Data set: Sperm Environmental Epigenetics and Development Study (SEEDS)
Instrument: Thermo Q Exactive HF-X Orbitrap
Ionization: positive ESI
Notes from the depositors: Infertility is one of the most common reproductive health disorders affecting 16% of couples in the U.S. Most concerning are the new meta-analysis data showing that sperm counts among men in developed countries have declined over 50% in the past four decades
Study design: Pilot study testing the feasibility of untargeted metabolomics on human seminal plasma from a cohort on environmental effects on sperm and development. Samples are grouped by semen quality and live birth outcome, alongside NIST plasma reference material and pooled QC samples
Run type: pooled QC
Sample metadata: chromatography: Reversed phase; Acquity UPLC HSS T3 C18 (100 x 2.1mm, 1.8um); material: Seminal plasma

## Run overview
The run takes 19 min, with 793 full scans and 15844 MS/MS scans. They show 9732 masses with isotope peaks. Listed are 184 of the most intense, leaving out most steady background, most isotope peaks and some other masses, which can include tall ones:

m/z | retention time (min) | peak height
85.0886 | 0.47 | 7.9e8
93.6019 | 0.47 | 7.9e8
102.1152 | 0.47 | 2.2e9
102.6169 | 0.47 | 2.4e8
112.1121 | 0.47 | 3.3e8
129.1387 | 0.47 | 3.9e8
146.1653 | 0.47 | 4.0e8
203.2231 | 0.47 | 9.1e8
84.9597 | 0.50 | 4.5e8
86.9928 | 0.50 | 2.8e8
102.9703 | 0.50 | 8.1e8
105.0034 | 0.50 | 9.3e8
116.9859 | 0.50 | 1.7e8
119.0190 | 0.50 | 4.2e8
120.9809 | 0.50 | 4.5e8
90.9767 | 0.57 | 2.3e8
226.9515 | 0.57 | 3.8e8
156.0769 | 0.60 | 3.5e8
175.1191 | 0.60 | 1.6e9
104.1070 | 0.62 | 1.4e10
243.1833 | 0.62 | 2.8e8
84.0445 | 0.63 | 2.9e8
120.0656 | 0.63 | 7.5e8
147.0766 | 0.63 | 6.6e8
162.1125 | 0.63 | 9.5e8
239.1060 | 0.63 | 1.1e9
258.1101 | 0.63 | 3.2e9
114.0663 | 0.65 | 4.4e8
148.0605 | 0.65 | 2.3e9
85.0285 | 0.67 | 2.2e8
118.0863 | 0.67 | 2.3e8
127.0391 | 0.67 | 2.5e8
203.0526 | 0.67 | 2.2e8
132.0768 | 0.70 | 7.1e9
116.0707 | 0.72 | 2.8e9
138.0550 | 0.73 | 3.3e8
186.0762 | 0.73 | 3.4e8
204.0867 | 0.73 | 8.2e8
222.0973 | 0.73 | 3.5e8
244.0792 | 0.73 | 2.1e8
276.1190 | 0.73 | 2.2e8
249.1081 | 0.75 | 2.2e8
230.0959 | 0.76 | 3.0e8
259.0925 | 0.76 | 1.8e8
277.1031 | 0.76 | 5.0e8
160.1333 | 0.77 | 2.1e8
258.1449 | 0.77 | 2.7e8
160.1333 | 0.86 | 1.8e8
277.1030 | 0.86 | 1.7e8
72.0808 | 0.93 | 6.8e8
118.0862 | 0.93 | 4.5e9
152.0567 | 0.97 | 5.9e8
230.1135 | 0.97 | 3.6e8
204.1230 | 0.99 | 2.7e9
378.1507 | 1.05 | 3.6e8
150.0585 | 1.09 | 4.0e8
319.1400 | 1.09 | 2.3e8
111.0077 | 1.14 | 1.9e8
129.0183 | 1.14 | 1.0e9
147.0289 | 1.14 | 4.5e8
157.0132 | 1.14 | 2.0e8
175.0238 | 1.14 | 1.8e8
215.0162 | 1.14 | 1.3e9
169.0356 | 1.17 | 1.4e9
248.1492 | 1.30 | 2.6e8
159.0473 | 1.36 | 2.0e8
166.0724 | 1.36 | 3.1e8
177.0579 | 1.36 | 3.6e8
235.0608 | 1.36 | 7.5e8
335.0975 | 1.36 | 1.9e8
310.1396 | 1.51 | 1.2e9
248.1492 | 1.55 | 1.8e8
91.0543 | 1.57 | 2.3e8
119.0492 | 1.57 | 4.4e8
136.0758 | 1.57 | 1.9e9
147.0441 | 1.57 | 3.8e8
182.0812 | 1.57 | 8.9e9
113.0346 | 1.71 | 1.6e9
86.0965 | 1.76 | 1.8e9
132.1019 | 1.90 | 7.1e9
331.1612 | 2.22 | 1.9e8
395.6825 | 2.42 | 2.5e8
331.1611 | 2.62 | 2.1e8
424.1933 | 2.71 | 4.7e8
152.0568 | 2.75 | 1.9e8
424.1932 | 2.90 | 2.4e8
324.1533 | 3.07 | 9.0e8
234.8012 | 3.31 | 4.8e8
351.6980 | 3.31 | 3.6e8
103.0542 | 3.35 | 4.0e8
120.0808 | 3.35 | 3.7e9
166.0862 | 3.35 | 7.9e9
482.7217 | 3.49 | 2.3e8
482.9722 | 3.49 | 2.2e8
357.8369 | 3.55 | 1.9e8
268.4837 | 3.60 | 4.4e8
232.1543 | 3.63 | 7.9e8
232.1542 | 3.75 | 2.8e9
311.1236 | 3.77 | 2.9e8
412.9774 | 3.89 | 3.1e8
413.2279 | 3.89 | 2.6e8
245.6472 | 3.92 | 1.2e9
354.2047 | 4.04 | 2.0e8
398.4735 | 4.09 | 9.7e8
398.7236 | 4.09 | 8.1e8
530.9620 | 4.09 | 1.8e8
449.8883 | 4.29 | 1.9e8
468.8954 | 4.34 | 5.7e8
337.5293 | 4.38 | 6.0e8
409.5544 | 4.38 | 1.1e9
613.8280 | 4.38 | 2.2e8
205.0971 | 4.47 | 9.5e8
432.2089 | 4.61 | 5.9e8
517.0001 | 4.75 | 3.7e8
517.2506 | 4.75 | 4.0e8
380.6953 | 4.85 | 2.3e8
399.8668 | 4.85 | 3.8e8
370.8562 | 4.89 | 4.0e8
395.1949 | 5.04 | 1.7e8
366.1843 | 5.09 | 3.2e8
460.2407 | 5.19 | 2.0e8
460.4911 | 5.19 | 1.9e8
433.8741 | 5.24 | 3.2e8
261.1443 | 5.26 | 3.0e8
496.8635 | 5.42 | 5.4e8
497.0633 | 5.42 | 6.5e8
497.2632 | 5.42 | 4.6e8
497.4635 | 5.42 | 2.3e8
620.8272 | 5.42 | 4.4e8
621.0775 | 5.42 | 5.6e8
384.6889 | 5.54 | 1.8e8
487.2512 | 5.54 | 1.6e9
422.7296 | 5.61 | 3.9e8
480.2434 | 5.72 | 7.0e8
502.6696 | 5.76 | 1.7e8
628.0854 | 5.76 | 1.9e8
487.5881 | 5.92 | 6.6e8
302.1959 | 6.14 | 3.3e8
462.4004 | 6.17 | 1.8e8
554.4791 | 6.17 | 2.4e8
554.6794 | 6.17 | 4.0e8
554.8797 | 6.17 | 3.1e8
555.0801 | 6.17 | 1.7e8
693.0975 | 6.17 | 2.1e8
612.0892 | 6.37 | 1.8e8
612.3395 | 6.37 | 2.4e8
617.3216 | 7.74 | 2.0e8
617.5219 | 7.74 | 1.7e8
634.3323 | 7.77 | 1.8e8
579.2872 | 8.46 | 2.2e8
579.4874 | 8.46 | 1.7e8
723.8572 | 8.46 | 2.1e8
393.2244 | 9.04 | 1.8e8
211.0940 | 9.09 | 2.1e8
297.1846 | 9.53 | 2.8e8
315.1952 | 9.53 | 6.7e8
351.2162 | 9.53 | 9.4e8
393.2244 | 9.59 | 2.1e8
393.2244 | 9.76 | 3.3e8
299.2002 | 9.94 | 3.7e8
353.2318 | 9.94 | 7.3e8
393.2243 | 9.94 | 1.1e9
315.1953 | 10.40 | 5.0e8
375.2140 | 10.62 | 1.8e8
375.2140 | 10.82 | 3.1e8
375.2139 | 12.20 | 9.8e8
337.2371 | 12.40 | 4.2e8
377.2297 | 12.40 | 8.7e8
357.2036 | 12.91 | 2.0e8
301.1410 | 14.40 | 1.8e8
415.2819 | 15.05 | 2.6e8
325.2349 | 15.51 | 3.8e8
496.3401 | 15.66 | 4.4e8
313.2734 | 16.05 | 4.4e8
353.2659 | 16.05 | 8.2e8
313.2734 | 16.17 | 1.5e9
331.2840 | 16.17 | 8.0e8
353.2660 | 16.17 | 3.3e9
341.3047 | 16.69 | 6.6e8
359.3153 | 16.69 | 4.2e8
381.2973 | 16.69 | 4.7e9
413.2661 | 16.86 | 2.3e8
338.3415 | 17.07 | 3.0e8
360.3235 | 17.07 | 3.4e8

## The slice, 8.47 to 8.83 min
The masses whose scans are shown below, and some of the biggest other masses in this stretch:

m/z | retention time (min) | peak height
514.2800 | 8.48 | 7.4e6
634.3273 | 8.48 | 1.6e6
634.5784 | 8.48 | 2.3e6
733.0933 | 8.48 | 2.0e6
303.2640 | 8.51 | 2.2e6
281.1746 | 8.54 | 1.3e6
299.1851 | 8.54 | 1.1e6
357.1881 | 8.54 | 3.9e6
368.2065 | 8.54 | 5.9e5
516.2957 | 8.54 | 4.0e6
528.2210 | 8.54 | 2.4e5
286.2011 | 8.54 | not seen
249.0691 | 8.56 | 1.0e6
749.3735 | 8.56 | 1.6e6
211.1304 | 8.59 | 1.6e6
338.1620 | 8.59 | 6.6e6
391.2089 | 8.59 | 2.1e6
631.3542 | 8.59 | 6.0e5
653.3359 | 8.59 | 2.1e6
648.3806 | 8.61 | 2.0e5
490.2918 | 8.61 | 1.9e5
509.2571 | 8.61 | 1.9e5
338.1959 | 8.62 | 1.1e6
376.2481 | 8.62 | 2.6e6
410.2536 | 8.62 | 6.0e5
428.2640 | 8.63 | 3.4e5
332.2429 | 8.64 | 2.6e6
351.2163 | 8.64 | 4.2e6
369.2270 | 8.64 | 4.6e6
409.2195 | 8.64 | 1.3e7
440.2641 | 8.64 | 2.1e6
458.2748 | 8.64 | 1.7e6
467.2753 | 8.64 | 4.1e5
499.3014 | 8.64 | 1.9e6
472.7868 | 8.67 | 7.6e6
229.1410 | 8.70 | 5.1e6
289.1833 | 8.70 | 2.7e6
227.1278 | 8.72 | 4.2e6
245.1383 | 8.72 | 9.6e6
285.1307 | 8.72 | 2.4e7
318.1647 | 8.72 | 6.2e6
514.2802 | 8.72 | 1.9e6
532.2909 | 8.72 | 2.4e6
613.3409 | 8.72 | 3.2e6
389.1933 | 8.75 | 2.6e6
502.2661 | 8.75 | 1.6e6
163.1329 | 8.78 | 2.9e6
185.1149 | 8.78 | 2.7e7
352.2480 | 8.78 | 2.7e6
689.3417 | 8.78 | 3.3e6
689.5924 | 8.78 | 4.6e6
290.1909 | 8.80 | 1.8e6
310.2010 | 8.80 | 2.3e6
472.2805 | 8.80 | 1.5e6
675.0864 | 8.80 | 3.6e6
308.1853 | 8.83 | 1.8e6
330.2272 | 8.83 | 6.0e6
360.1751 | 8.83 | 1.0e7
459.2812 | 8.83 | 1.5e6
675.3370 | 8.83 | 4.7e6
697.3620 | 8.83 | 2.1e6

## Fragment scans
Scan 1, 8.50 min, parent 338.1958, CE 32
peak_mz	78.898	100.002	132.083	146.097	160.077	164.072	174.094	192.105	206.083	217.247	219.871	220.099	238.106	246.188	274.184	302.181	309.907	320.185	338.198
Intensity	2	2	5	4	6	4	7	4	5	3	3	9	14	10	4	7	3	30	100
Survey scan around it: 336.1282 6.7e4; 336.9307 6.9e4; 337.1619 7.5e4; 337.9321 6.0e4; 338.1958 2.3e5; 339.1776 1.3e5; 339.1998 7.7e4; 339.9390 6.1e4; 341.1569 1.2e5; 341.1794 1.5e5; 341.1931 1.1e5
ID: The ion is C18H28NO5+. This scan alone may not settle the call.

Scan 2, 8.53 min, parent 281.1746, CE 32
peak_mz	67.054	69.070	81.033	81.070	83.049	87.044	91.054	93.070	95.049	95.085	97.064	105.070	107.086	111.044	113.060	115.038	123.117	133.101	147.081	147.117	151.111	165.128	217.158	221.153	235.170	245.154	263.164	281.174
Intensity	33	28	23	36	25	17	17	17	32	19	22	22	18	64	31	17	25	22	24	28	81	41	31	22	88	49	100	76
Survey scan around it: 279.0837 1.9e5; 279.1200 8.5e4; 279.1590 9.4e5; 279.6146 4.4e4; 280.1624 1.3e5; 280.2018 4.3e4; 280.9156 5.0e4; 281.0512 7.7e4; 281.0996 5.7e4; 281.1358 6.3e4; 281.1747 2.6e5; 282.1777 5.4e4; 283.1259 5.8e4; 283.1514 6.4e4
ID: The ion is C16H25O4+. Confidence 1.00.
Peaks:
- 67.054 = C5H7+
- 69.070 = C5H9+
- 81.033 = C5H5O+
- 81.070 = C6H9+
- 83.049 = C5H7O+
- 87.044 = C4H7O2+
- 91.054 = C7H7+
- 93.070 = C7H9+
- 95.049 = C6H7O+
- 95.085 = C7H11+
- 97.064 = C6H9O+
- 105.070 = C8H9+
- 107.086 = C8H11+
- 111.044 = C6H7O2+
- 113.060 = C6H9O2+
- 115.038 = C5H7O3+
- 123.117 = C9H15+
- 133.101 = C10H13+
- 147.081 = C10H11O+
- 147.117 = C11H15+
- 151.111 = C10H15O+
- 165.128 = C11H17O+
- 217.158 = C15H21O+
- 221.153 = C14H21O2+
- 235.170 = C15H23O2+
- 245.154 = C16H21O2+
- 263.164 = C16H23O3+
- 281.174 = precursor

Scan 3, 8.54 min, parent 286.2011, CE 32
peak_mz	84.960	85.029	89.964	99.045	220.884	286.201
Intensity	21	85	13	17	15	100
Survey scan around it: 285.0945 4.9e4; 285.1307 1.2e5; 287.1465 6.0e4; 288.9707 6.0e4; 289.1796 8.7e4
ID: The ion is C15H28NO4+. Confidence 0.91.
Peaks:
- 85.029 = C4H5O2+
- 99.045 = C5H7O2+
- 286.201 = precursor

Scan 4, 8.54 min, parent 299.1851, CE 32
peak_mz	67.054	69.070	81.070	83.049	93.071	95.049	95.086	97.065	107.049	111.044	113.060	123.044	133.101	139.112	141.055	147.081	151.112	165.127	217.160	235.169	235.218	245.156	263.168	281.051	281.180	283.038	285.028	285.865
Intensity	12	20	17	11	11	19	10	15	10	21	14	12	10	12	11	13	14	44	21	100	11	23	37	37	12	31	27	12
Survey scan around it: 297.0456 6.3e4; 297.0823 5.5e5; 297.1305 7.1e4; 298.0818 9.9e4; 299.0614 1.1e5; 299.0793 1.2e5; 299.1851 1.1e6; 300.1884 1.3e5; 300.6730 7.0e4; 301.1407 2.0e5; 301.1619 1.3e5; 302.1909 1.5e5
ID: The ion is C16H27O5+. Confidence 0.99.
Peaks:
- 67.054 = C5H7+
- 69.070 = C5H9+
- 81.070 = C6H9+
- 83.049 = C5H7O+
- 93.071 = C7H9+
- 95.049 = C6H7O+
- 95.086 = C7H11+
- 97.065 = C6H9O+
- 107.049 = C7H7O+
- 111.044 = C6H7O2+
- 113.060 = C6H9O2+
- 123.044 = C7H7O2+
- 133.101 = C10H13+
- 139.112 = C9H15O+
- 141.055 = C7H9O3+
- 147.081 = C10H11O+
- 151.112 = C10H15O+
- 165.127 = C11H17O+
- 235.169 = C15H23O2+

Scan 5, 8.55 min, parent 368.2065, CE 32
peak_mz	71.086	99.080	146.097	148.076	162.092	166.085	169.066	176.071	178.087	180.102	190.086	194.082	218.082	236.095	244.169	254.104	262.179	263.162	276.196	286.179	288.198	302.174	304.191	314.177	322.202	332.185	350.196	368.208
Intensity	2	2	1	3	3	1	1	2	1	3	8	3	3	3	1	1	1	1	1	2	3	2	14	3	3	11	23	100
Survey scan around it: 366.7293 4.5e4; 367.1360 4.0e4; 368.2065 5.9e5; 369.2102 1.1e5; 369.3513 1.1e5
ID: The ion is C19H30NO6+. Confidence 1.00.
Peaks:
- 71.086 = C5H11+
- 99.080 = C6H11O+
- 146.097 = C10H12N+
- 148.076 = C9H10NO+
- 162.092 = C10H12NO+
- 176.071 = C10H10NO2+
- 178.087 = C10H12NO2+
- 180.102 = C10H14NO2+
- 190.086 = C11H12NO2+
- 276.196 = C17H26NO2+
- 286.179 = C18H24NO2+
- 304.191 = C18H26NO3+
- 322.202 = C18H28NO4+
- 332.185 = C19H26NO4+
- 350.196 = C19H28NO5+
- 368.208 = precursor

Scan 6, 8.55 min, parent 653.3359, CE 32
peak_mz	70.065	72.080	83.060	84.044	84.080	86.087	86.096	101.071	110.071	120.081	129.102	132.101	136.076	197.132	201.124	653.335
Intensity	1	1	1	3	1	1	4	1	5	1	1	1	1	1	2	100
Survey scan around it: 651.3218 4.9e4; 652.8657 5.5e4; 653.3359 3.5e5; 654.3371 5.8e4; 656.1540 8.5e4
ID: By mass alone: 136.076 C8H10NO+, 120.081 C8H10N+, 110.071 C5H8N3+, 101.071 C4H9N2O+, 86.096 C5H12N+, 84.080 C5H10N+, 84.044 C4H6NO+, 83.060 C4H7N2+, 72.080 C4H10N+, 70.065 C4H8N+. Possible markers: 136.076 (tyrosine immonium), 110.071 (histidine immonium), 86.096 (leucine or isoleucine immonium).

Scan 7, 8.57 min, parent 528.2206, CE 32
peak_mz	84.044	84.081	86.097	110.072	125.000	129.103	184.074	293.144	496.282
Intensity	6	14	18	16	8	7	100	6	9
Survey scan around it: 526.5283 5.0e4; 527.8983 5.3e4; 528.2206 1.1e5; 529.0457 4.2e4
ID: By mass alone: 110.072 C5H8N3+, 86.097 C5H12N+, 84.081 C5H10N+, 84.044 C4H6NO+. Possible markers: 110.072 (histidine immonium).

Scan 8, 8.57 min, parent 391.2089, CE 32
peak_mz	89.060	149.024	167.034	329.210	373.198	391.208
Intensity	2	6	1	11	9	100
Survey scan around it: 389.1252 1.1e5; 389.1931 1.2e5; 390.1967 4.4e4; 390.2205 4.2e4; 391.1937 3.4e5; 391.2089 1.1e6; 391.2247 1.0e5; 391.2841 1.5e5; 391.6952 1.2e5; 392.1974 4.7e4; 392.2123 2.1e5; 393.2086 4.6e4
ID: Ion C20H32NaO6+, likely [M+Na]+ of C20H32O6; structure open. Confidence 0.96.
Peaks:
- 89.060 = C4H9O2+
- 149.024 = C8H5O3+
- 167.034 = C8H7O4+
- 329.210 = C19H30NaO3+
- 373.198 = C20H30NaO5+
- 391.208 = precursor

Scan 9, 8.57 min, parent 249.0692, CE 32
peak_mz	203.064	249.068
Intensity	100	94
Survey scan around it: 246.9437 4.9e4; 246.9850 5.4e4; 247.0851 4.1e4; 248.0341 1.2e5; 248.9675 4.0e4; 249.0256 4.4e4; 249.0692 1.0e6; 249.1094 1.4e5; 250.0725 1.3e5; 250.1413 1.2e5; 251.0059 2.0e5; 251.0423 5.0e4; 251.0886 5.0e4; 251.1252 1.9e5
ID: Losses from the precursor: CH2O2 to 203.064. Ranked ion formulas (unconfirmed): C12H13N2O2S+ 0.91. The first would be C12H12N2O2S as [M+H]+.

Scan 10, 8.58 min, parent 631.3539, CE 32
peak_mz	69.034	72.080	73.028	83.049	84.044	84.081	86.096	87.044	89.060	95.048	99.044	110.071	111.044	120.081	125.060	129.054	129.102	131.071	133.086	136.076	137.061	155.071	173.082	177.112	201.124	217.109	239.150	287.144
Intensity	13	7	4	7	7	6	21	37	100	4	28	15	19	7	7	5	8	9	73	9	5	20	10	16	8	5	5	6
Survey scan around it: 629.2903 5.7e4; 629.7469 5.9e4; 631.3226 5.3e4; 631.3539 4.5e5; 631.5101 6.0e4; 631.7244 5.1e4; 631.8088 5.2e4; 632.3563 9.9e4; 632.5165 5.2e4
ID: By mass alone: 155.071 C8H11O3+, 136.076 C8H10NO+, 133.086 C6H13O3+, 131.071 C6H11O3+, 129.102 C6H13N2O+, 125.060 C7H9O2+, 120.081 C8H10N+, 111.044 C6H7O2+, 110.071 C5H8N3+, 99.044 C5H7O2+, 89.060 C4H9O2+, 87.044 C4H7O2+, 86.096 C5H12N+, 84.081 C5H10N+, 84.044 C4H6NO+, 83.049 C5H7O+, 72.080 C4H10N+, 69.034 C4H5O+. Possible markers: 133.086 (polyethylene glycol unit), 110.071 (histidine immonium), 89.060 (polyethylene glycol unit).

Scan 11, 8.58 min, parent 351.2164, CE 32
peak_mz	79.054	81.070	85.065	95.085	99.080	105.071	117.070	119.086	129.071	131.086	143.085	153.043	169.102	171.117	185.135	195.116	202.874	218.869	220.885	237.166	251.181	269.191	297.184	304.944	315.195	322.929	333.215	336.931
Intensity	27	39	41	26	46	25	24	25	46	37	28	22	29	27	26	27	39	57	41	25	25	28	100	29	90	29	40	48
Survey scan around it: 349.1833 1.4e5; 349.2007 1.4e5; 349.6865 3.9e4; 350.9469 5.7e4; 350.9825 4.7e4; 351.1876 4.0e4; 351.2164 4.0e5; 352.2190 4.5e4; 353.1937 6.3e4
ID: The ion is C20H31O5+. Confidence 0.99.
Peaks:
- 79.054 = C6H7+
- 81.070 = C6H9+
- 85.065 = C5H9O+
- 95.085 = C7H11+
- 99.080 = C6H11O+
- 105.071 = C8H9+
- 117.070 = C9H9+
- 119.086 = C9H11+
- 129.071 = C10H9+
- 131.086 = C10H11+
- 143.085 = C11H11+
- 169.102 = C13H13+
- 171.117 = C13H15+
- 269.191 = C19H25O+
- 297.184 = C20H25O2+
- 315.195 = C20H27O3+
Possible structures for C20H30O5 [M+H]+ (probability):
- kamebakaurinin, C=C1C(=O)C23C(O)CC4C(C)(C)CCCC4(CO)C2C(O)CC1C3O 0.07
- Excisanin A, C=C1C(=O)C23C(O)CC4C(C)(C)CCC(O)C4(C)C2CC(O)C1C3O 0.06
- none of these 0.87

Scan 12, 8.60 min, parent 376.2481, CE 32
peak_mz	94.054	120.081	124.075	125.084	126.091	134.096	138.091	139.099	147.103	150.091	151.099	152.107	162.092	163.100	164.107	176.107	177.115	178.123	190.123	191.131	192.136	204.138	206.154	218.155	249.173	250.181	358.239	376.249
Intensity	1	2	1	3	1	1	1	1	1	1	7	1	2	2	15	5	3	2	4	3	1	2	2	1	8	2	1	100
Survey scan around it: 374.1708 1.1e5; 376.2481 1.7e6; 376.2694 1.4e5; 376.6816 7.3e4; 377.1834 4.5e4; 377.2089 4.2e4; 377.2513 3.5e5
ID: Ion C22H34NO4+, likely [M+H]+ of C22H33NO4; structure open. Confidence 0.75.
Peaks:
- 120.081 = C8H10N+
- 124.075 = C7H10NO+
- 134.096 = C9H12N+
- 138.091 = C8H12NO+
- 150.091 = C9H12NO+
- 151.099 = C9H13NO+•
- 152.107 = C9H14NO+
- 162.092 = C10H12NO+
- 163.100 = C10H13NO+•
- 164.107 = C10H14NO+
- 176.107 = C11H14NO+
- 178.123 = C11H16NO+
- 190.123 = C12H16NO+
- 191.131 = C12H17NO+•
- 204.138 = C13H18NO+
- 206.154 = C13H20NO+
- 218.155 = C14H20NO+
- 249.173 = C15H23NO2+•
- 250.181 = C15H24NO2+
- 358.239 = C22H32NO3+
- 376.249 = precursor

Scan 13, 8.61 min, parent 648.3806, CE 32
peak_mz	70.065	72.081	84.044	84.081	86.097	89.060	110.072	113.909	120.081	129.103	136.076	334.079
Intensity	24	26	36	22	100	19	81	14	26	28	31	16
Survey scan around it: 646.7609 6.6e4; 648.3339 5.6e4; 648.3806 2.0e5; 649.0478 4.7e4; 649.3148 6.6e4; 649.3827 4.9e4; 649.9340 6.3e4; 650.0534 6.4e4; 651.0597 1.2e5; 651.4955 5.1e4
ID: The ion is C28H58NO15+. Another ion of the same compound would help confirm this. Confidence 0.92.
Peaks:
- 89.060 = C4H9O2+

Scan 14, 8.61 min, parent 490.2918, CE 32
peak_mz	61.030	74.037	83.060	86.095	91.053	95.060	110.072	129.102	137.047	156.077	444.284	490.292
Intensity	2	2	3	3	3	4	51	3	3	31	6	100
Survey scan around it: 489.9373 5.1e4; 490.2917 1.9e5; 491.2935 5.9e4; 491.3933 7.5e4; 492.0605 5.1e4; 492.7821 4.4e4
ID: Ion C26H40N3O6+, likely [M+H]+ of C26H39N3O6; structure open. Confidence 0.71.
Peaks:
- 83.060 = C4H7N2+
- 95.060 = C5H7N2+
- 110.072 = C5H8N3+
- 129.102 = C6H13N2O+
- 156.077 = C6H10N3O2+
- 490.292 = precursor
Possible structures for C26H39N3O6 [M+H]+ (probability):
- O=C(CCCCCCC1C(=O)C=CC1C=CC(O)CCCCCO)NC(Cc1cnc[nH]1)C(=O)O (in silico) 0.13
- CCCCCC(O)C=CC1C(=O)CC(=O)C1CCCCCCC(=O)NC(Cc1cnc[nH]1)C(=O)O (in silico) 0.05
- CCCCCC(O)C=CC1C2CC(OO2)C1CC=CCCCC(=O)NC(Cc1cnc[nH]1)C(=O)O (in silico) 0.03
- none of these 0.79

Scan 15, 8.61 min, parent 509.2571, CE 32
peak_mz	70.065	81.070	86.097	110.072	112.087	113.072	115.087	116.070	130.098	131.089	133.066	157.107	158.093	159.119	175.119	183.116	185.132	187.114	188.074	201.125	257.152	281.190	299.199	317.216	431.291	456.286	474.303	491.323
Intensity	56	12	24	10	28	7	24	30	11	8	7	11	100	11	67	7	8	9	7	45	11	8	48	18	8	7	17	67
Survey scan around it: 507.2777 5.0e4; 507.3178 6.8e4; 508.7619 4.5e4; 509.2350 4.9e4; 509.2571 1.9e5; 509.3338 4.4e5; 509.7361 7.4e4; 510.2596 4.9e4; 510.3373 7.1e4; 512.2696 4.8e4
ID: By mass alone: 158.093 C6H12N3O2+, 116.070 C5H10NO2+, 112.087 C5H10N3+, 86.097 C5H12N+, 81.070 C6H9+, 70.065 C4H8N+. Possible markers: 86.097 (leucine or isoleucine immonium), 70.065 (proline immonium). The spectrum may be mixed.

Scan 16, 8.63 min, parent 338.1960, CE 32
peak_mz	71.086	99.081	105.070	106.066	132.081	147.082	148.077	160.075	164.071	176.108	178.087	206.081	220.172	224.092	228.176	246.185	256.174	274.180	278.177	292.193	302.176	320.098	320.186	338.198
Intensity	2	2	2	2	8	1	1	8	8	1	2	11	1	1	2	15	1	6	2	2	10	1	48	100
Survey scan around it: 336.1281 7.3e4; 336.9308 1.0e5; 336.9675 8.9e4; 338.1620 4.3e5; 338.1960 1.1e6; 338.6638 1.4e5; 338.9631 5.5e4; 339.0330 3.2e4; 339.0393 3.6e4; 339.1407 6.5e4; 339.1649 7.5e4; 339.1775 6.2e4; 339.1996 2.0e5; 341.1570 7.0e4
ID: Ion C18H28NO5+, likely [M+H]+ of C18H27NO5; structure open. Confidence 0.73.
Peaks:
- 99.081 = C6H11O+
- 132.081 = C9H10N+
- 160.075 = C10H10NO+
- 164.071 = C9H10NO2+
- 206.081 = C11H12NO3+
- 246.185 = C16H24NO+
- 274.180 = C17H24NO2+
- 302.176 = C18H24NO3+
- 320.186 = C18H26NO4+
- 338.198 = precursor

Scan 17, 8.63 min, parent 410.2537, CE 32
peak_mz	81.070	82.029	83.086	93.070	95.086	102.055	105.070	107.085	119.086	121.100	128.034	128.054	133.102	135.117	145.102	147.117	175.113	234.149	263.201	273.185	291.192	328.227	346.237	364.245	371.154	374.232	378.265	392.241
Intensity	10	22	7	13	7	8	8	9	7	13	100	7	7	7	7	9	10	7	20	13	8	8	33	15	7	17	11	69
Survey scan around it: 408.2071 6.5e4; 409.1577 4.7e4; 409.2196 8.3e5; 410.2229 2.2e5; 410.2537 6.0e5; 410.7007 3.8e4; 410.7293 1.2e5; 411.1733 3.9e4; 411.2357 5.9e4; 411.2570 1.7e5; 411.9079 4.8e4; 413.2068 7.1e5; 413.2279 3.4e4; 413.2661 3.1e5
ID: The ion is C22H36NO6+. Confidence 0.99.
Peaks:
- 81.070 = C6H9+
- 82.029 = C4H4NO+
- 83.086 = C6H11+
- 93.070 = C7H9+
- 95.086 = C7H11+
- 102.055 = C4H8NO2+
- 105.070 = C8H9+
- 107.085 = C8H11+
- 119.086 = C9H11+
- 121.100 = C9H13+
- 128.034 = C5H6NO3+
- 133.102 = C10H13+
- 135.117 = C10H15+
- 145.102 = C11H13+
- 147.117 = C11H15+
- 234.149 = C14H20NO2+
- 263.201 = C17H27O2+
- 273.185 = C18H25O2+
- 328.227 = C21H30NO2+
- 346.237 = C21H32NO3+
- 374.232 = C22H32NO4+

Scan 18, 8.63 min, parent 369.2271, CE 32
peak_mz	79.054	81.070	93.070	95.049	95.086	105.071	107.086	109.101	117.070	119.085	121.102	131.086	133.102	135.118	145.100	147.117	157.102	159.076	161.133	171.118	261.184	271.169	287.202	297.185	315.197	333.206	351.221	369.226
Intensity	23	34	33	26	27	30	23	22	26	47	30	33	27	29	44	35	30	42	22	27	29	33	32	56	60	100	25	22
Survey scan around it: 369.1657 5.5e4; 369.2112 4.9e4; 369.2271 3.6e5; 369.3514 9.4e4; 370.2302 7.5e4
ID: The ion is C20H33O6+. Confidence 1.00.
Peaks:
- 79.054 = C6H7+
- 81.070 = C6H9+
- 93.070 = C7H9+
- 95.049 = C6H7O+
- 95.086 = C7H11+
- 105.071 = C8H9+
- 107.086 = C8H11+
- 109.101 = C8H13+
- 117.070 = C9H9+
- 119.085 = C9H11+
- 121.102 = C9H13+
- 131.086 = C10H11+
- 133.102 = C10H13+
- 135.118 = C10H15+
- 145.100 = C11H13+
- 147.117 = C11H15+
- 161.133 = C12H17+
- 271.169 = C18H23O2+
- 287.202 = C19H27O2+
- 297.185 = C20H25O2+
- 315.197 = C20H27O3+
- 333.206 = C20H29O4+
- 369.226 = precursor

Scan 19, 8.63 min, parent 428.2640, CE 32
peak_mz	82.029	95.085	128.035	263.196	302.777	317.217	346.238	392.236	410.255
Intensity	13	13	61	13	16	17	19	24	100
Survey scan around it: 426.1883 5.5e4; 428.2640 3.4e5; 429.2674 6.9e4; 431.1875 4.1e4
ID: The ion is C22H38NO7+. Confidence 0.98.
Peaks:
- 82.029 = C4H4NO+
- 95.085 = C7H11+
- 128.035 = C5H6NO3+
- 346.238 = C21H32NO3+
- 410.255 = C22H36NO6+

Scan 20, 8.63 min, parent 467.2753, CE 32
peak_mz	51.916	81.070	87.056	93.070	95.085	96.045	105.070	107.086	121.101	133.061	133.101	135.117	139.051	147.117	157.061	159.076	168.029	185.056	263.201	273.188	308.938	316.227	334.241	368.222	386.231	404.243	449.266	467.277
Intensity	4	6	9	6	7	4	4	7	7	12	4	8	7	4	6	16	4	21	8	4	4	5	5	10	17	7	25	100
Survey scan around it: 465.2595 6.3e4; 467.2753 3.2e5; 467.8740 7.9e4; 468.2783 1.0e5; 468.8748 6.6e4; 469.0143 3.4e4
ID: Best ion formula, uncertain: C24H39N2O7+. Confidence 0.76.
Peaks:
- 81.070 = C6H9+
- 87.056 = C3H7N2O+
- 93.070 = C7H9+
- 95.085 = C7H11+
- 96.045 = C5H6NO+
- 105.070 = C8H9+
- 107.086 = C8H11+
- 121.101 = C9H13+
- 133.061 = C4H9N2O3+
- 133.101 = C10H13+
- 135.117 = C10H15+
- 139.051 = C6H7N2O2+
- 147.117 = C11H15+
- 157.061 = C6H9N2O3+
- 159.076 = C6H11N2O3+
- 168.029 = C7H6NO4+
- 185.056 = C7H9N2O4+
- 263.201 = C17H27O2+
- 316.227 = C20H30NO2+
- 334.241 = C23H30N2+•
- 368.222 = C23H30NO3+
- 386.231 = C20H34O7+•
- 404.243 = C23H34NO5+
- 449.266 = C24H37N2O6+
- 467.277 = precursor

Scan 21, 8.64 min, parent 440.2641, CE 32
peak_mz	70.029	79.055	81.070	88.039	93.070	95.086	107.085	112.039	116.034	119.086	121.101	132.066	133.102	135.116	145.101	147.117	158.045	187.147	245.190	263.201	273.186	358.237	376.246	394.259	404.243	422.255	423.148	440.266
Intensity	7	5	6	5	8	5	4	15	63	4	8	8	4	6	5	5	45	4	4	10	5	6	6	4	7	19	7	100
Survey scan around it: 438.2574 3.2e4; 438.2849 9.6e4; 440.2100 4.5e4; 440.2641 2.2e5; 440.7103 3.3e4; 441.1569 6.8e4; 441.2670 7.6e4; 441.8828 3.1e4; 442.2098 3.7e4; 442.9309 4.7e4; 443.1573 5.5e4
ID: Best ion formula, uncertain: C23H38NO7+. Confidence 0.86.
Peaks:
- 70.029 = C3H4NO+
- 79.055 = C6H7+
- 81.070 = C6H9+
- 88.039 = C3H6NO2+
- 93.070 = C7H9+
- 95.086 = C7H11+
- 107.085 = C8H11+
- 112.039 = C5H6NO2+
- 116.034 = C4H6NO3+
- 119.086 = C9H11+
- 121.101 = C9H13+
- 132.066 = C5H10NO3+
- 133.102 = C10H13+
- 135.116 = C10H15+
- 145.101 = C11H13+
- 147.117 = C11H15+
- 158.045 = C6H8NO4+
- 245.190 = C17H25O+
- 263.201 = C17H27O2+
- 273.186 = C18H25O2+
- 358.237 = C22H32NO3+
- 394.259 = C22H36NO5+
- 404.243 = C23H34NO5+
- 422.255 = C23H36NO6+
- 440.266 = precursor

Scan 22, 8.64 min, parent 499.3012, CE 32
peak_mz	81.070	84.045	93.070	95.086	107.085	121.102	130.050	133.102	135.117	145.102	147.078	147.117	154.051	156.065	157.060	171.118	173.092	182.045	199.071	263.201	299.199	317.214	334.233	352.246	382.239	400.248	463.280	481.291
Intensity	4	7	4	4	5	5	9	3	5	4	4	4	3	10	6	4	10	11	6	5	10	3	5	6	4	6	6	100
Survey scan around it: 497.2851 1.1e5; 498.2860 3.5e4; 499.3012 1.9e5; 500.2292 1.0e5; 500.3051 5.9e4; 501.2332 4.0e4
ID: Ion C25H43N2O8+, likely [M+H]+ of C25H42N2O8; structure open. Confidence 0.92.
Peaks:
- 81.070 = C6H9+
- 84.045 = C4H6NO+
- 93.070 = C7H9+
- 95.086 = C7H11+
- 107.085 = C8H11+
- 121.102 = C9H13+
- 130.050 = C5H8NO3+
- 135.117 = C10H15+
- 156.065 = C7H10NO3+
- 173.092 = C7H13N2O3+
- 182.045 = C8H8NO4+
- 199.071 = C8H11N2O4+
- 263.201 = C17H27O2+
- 382.239 = C24H32NO3+
- 400.248 = C24H34NO4+
- 463.280 = C25H39N2O6+
- 481.291 = C25H41N2O7+

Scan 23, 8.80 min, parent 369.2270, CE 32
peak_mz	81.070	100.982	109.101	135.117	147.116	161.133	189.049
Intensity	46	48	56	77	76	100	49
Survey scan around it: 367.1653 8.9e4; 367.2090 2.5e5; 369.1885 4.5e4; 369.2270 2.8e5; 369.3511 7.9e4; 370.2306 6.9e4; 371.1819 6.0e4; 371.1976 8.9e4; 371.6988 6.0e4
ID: Best ion formula, uncertain: C20H33O6+. Confidence 0.69.
Peaks:
- 81.070 = C6H9+
- 109.101 = C8H13+
- 135.117 = C10H15+
- 147.116 = C11H15+
- 161.133 = C12H17+
Possible structures for C20H32O6 [M+H]+ (probability):
- CC(=O)OCCC1(C)CC(OC(C)=O)C(OC(C)=O)C2CC(C)(C)CC21 0.12
- none of these 0.88

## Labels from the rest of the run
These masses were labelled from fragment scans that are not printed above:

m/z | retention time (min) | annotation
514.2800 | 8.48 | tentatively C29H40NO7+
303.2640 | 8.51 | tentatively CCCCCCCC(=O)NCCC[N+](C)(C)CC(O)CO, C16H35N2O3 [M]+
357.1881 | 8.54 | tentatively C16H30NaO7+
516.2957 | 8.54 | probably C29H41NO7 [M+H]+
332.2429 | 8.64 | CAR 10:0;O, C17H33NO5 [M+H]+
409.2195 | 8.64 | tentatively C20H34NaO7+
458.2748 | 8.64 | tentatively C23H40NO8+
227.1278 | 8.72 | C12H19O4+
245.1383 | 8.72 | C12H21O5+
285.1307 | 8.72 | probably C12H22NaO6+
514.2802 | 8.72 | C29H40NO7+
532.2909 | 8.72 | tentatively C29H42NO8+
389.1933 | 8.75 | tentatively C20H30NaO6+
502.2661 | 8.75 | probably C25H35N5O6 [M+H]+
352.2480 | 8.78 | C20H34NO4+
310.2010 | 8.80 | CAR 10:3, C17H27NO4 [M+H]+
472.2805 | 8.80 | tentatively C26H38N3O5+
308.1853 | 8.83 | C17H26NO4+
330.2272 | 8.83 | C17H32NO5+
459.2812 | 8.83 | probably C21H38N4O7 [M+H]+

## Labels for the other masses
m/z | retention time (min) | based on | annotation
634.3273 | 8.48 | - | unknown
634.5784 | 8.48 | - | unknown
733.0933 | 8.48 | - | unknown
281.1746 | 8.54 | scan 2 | C16H25O4+
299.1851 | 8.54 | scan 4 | C16H27O5+
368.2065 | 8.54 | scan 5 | C19H30NO6+
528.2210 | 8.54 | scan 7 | unknown
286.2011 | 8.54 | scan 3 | C15H28NO4+ (not in the survey scan, so doubtful)
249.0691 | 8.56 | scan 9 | unknown
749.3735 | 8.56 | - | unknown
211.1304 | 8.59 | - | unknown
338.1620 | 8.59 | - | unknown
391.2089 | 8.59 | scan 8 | probably C20H32O6 [M+Na]+
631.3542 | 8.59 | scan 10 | unknown
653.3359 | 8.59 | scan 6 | unknown
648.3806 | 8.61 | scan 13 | probably C28H58NO15+
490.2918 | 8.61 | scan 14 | probably C26H39N3O6 [M+H]+
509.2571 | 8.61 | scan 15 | unknown
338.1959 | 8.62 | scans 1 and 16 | probably C18H27NO5 [M+H]+
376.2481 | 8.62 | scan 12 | probably C22H33NO4 [M+H]+
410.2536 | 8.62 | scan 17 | C22H36NO6+
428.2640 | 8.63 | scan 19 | C22H38NO7+
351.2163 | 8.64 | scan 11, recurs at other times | C20H31O5+ (perhaps background, or a peak's tail)
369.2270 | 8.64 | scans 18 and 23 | C20H33O6+
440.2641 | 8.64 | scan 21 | tentatively C23H38NO7+
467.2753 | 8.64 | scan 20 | tentatively C24H39N2O7+
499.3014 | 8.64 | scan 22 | probably C25H42N2O8 [M+H]+
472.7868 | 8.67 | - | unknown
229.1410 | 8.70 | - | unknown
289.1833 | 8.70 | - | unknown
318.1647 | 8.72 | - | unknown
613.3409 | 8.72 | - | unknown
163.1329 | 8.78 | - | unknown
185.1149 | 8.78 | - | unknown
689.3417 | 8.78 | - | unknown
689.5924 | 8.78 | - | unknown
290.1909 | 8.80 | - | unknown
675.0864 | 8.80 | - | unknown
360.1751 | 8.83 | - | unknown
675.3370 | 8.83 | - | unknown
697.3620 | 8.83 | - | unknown